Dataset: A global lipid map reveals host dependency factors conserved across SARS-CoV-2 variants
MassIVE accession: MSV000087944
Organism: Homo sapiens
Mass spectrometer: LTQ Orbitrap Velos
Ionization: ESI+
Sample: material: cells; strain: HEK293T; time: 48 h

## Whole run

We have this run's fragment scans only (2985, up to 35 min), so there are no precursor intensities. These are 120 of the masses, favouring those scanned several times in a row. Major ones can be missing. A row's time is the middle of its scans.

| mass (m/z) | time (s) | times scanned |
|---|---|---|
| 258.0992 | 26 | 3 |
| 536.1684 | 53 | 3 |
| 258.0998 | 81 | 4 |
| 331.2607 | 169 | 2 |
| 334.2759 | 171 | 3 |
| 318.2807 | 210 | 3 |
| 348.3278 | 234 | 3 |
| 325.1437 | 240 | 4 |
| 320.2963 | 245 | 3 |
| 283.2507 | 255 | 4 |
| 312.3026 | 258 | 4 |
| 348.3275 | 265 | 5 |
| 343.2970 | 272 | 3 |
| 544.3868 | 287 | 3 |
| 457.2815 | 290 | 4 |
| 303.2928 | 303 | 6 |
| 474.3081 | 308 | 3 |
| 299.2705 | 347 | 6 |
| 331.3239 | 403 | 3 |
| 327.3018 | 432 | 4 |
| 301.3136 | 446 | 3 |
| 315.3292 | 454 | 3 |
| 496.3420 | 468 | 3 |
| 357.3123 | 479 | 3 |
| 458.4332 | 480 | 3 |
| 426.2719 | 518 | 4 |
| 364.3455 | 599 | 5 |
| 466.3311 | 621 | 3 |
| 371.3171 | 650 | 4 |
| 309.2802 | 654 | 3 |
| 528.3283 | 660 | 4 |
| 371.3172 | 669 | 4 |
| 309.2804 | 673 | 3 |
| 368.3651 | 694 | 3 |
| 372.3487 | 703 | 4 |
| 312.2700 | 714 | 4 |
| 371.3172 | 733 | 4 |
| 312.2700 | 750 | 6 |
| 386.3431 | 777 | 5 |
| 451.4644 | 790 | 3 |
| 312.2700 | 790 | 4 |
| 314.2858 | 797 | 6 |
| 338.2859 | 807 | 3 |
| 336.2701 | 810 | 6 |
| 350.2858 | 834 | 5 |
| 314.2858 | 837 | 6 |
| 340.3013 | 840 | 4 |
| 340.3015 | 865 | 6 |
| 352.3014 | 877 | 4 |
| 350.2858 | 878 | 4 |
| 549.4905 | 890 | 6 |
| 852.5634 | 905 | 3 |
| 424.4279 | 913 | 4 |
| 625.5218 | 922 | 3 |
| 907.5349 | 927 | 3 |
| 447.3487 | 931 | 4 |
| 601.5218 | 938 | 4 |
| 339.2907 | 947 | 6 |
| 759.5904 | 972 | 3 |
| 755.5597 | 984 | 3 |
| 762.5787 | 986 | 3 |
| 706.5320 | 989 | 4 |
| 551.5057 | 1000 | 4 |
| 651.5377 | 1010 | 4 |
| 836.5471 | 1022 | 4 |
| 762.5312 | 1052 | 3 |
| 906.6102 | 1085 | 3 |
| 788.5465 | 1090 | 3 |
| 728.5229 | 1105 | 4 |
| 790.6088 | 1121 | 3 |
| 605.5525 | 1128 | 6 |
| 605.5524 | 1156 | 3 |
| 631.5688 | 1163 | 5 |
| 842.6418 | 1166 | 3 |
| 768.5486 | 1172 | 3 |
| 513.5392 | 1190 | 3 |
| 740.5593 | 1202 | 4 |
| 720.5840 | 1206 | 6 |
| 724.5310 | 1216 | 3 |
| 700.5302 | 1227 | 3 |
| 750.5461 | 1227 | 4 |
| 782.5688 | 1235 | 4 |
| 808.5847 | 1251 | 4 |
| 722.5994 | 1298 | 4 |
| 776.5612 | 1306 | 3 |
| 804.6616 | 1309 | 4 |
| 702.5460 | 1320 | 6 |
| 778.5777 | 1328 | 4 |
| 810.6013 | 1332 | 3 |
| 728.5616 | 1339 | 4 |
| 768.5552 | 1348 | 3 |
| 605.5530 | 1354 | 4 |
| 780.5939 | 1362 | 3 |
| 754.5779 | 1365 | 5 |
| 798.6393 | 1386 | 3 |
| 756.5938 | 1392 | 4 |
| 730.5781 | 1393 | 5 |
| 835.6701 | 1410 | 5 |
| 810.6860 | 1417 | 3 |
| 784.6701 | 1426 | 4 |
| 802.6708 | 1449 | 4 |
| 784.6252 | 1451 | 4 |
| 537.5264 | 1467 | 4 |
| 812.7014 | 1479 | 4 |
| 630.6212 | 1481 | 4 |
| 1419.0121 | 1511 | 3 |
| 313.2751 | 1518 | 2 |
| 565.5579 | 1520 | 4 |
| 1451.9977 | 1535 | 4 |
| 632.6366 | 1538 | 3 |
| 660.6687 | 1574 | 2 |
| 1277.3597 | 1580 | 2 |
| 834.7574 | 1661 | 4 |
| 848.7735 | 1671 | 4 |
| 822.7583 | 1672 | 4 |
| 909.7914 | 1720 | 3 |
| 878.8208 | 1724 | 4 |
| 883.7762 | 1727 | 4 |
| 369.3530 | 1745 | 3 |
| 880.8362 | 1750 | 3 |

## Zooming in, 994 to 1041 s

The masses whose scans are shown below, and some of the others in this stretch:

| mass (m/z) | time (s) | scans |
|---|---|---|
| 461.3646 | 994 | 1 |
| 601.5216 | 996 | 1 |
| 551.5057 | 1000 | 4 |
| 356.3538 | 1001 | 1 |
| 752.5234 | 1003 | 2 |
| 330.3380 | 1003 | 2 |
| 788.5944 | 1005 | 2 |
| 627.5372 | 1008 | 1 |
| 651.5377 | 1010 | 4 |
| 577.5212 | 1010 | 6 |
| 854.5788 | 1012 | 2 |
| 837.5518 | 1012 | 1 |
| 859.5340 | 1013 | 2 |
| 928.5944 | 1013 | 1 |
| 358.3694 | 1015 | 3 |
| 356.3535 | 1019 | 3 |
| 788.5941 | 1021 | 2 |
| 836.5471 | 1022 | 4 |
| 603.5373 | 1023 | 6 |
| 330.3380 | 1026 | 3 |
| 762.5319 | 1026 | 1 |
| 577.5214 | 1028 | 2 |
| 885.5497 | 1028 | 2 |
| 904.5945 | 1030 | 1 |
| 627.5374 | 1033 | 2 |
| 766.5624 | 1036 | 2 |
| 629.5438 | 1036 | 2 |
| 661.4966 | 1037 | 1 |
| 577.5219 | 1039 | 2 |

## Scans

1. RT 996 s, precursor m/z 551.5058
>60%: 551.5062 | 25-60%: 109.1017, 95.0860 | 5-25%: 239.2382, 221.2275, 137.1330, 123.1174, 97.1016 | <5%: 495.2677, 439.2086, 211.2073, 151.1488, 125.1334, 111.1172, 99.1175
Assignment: The ion is C35H67O4+. Class: Glycerolipids.
Peak assignments:
  95.0860 = C7H11+
  97.1016 = C7H13+
  99.1175 = C7H15+
  109.1017 = C8H13+
  111.1172 = C8H15+
  123.1174 = C9H15+
  125.1334 = C9H17+
  137.1330 = C10H17+
  151.1488 = C11H19+
  211.2073 = C14H27O+
  221.2275 = C16H29+
  239.2382 = C16H31O+
  551.5062 = C35H67O4+ (precursor)

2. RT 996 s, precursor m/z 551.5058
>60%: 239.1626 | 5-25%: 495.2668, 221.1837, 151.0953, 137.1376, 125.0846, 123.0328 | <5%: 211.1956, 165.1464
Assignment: The ion is C35H67O4+. A better scan would help confirm this.

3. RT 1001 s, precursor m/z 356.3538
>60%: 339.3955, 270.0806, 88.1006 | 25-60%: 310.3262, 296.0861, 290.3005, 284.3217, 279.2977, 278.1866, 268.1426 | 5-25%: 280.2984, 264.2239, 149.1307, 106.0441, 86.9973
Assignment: The ion is C22H46NO2+. Much of the strong signal is not assigned to this ion.

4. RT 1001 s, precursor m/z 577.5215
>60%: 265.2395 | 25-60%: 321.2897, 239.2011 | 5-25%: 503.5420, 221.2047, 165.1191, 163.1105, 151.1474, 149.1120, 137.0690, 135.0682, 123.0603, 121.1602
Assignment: Tentative composition C37H69O4+. A better scan would help confirm this. Much of the strong signal is not assigned to this ion.

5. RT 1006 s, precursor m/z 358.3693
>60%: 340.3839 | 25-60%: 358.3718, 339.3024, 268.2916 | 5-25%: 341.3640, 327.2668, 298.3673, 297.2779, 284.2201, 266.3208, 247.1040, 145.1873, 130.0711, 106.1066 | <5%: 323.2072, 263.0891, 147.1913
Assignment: Tentative composition C22H48NO2+. Much of the strong signal is not assigned to this ion.

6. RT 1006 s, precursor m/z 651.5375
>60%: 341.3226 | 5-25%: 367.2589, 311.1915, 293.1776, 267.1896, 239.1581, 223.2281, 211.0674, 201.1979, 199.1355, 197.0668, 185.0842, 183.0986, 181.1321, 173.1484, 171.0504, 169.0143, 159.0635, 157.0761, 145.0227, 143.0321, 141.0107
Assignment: The ion is C43H71O4+. A better scan would help confirm this.

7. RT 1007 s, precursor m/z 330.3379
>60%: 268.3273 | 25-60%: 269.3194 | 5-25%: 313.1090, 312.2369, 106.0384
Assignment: Tentative composition C20H44NO2+. Much of the strong signal is not assigned to this ion.

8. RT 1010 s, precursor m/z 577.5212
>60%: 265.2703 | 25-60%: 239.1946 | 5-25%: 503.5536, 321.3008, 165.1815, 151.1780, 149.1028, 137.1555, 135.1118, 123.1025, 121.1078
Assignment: The ion is C37H69O4+. A better scan would help confirm this. Much of the strong signal is not assigned to this ion.

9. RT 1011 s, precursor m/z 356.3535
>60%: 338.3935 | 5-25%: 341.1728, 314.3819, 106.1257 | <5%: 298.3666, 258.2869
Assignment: Tentative composition C22H46NO2+. Much of the strong signal is not assigned to this ion.

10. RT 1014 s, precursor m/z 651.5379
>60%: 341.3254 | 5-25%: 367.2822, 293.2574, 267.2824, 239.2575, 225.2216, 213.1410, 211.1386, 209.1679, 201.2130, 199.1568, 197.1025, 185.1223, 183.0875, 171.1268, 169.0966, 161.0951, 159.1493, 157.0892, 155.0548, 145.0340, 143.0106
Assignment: The ion is C43H71O4+. A better scan would help confirm this. Much of the strong signal is not assigned to this ion.

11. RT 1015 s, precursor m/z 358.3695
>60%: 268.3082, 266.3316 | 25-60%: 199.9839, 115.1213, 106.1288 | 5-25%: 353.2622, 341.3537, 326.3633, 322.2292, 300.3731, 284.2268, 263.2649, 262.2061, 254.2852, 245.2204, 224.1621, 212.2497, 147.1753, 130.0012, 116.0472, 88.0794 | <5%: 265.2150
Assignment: Tentative composition C22H48NO2+.

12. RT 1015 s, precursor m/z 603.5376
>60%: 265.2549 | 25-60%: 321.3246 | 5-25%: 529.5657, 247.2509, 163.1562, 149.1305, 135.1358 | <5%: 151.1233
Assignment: Tentative composition C39H71O4+.

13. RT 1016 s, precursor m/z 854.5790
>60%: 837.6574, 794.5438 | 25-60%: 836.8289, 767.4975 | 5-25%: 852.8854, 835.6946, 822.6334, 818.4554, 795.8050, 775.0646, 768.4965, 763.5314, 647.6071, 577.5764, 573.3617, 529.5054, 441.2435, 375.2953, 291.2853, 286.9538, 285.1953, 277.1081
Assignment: Tentative composition C43H85NO13P+. A better scan would help confirm this. Much of the strong signal is not assigned to this ion.

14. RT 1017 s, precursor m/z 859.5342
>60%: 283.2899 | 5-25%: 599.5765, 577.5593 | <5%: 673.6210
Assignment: Tentative composition C43H81NaO13P+. A better scan would help confirm this. Much of the strong signal is not assigned to this ion.

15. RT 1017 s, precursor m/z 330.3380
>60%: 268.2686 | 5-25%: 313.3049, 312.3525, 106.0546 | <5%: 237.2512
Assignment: Tentative composition C20H44NO2+. Much of the strong signal is not assigned to this ion.

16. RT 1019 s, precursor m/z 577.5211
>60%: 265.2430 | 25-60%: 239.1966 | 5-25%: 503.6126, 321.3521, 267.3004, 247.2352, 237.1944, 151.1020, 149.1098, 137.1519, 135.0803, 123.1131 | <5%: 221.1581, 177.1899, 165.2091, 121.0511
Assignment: Tentative composition C37H69O4+. A better scan would help confirm this. Much of the strong signal is not assigned to this ion.

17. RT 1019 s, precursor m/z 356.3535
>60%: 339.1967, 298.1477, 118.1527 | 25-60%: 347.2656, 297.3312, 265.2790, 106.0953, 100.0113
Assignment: The ion is C22H46NO2+. Much of the strong signal is not assigned to this ion.

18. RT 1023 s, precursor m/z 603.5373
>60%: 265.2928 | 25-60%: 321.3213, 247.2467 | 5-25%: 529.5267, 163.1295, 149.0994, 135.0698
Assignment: Tentative composition C39H71O4+. Much of the strong signal is not assigned to this ion.

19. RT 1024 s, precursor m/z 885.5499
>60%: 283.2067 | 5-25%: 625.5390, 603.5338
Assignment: Probably PI 36:2, C45H83O13P, as [M+Na]+. A better scan would help confirm this.
Peak assignments:
  283.2067 = C20H27O+
  603.5338 = C37H72NaO4+
  625.5390 = C36H74NaO6+

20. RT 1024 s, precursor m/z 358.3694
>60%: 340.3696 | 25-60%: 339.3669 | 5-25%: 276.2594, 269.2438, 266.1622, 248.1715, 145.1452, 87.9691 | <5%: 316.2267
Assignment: Tentative composition C22H48NO2+. Much of the strong signal is not assigned to this ion.

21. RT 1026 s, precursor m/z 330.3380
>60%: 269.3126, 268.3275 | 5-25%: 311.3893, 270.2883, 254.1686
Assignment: The ion is C20H44NO2+. Much of the strong signal is not assigned to this ion.

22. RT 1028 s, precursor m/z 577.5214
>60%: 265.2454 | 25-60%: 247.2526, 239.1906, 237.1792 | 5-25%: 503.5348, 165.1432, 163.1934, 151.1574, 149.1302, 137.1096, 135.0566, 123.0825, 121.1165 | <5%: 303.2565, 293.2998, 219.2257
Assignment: Tentative composition C37H69O4+. Much of the strong signal is not assigned to this ion.

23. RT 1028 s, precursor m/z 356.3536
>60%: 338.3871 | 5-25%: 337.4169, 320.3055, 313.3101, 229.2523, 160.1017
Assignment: The ion is C22H46NO2+. Much of the strong signal is not assigned to this ion.

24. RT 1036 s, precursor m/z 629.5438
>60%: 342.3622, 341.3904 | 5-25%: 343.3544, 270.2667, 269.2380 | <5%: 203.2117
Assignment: Tentative composition C41H71O4+. The selected precursor is its M+2 isotope peak.

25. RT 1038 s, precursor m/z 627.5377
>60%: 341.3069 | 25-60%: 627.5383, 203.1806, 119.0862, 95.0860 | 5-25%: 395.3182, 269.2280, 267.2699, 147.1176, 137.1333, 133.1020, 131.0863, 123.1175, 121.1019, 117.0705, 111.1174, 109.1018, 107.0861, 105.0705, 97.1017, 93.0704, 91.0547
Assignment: Tentative composition C41H71O4+.
Peak assignments:
  91.0547 = C7H7+
  93.0704 = C7H9+
  95.0860 = C7H11+
  97.1017 = C7H13+
  105.0705 = C8H9+
  107.0861 = C8H11+
  109.1018 = C8H13+
  111.1174 = C8H15+
  117.0705 = C9H9+
  119.0862 = C9H11+
  121.1019 = C9H13+
  123.1175 = C9H15+
  131.0863 = C10H11+
  133.1020 = C10H13+
  137.1333 = C10H17+
  147.1176 = C11H15+
  203.1806 = C15H23+
  267.2699 = C18H35O+
  269.2280 = C20H29+
  341.3069 = C21H41O3+
  395.3182 = C24H43O4+
  627.5383 = C41H71O4+ (precursor)

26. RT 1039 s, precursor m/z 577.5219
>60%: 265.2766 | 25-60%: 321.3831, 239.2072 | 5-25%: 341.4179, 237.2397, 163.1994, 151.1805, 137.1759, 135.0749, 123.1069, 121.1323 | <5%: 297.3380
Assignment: The ion is C37H69O4+. A better scan would help confirm this. Much of the strong signal is not assigned to this ion.

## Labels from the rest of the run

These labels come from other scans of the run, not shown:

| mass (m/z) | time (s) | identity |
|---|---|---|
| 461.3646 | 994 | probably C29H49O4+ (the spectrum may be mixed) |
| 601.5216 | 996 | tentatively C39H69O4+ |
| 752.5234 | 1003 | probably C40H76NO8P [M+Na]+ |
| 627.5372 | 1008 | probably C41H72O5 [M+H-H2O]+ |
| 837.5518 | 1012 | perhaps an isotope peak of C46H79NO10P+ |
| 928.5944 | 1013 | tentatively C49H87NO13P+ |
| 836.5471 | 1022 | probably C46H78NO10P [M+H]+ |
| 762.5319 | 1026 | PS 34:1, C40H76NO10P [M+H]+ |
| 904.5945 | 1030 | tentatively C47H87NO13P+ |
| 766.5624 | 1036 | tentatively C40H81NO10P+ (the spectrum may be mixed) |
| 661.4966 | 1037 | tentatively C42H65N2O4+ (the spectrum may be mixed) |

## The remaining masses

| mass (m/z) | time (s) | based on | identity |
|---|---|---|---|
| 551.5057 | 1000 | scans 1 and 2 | C35H67O4+ |
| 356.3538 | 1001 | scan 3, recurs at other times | probably C22H46NO2+ (the spectrum may be mixed) (perhaps background, or a peak's tail) |
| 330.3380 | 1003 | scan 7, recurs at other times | tentatively C20H44NO2+ (the spectrum may be mixed) (perhaps background, or a peak's tail) |
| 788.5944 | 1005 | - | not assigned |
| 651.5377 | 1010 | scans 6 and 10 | probably C43H71O4+ |
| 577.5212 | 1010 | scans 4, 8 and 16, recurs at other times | tentatively C37H69O4+ (the spectrum may be mixed) (perhaps background, or a peak's tail) |
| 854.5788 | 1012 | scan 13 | tentatively C43H85NO13P+ (the spectrum may be mixed) |
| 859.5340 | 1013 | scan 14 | tentatively C43H81NaO13P+ (the spectrum may be mixed) |
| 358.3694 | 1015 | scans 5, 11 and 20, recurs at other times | tentatively C22H48NO2+ (the spectrum may be mixed) (perhaps background, or a peak's tail) |
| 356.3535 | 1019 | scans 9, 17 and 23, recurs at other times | tentatively C22H46NO2+ (the spectrum may be mixed) (perhaps background, or a peak's tail) |
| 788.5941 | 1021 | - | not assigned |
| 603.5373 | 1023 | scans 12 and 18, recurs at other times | tentatively C39H71O4+ (perhaps background, or a peak's tail) |
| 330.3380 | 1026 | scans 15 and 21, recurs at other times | tentatively C20H44NO2+ (the spectrum may be mixed) (perhaps background, or a peak's tail) |
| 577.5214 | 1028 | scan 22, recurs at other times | tentatively C37H69O4+ (the spectrum may be mixed) (perhaps background, or a peak's tail) |
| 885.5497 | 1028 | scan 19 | likely PI 36:2, C45H83O13P [M+Na]+ |
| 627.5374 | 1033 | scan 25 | tentatively C41H71O4+ |
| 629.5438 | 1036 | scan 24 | perhaps an isotope peak of C41H71O4+ |
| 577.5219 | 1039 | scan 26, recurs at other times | probably C37H69O4+ (the spectrum may be mixed) (perhaps background, or a peak's tail) |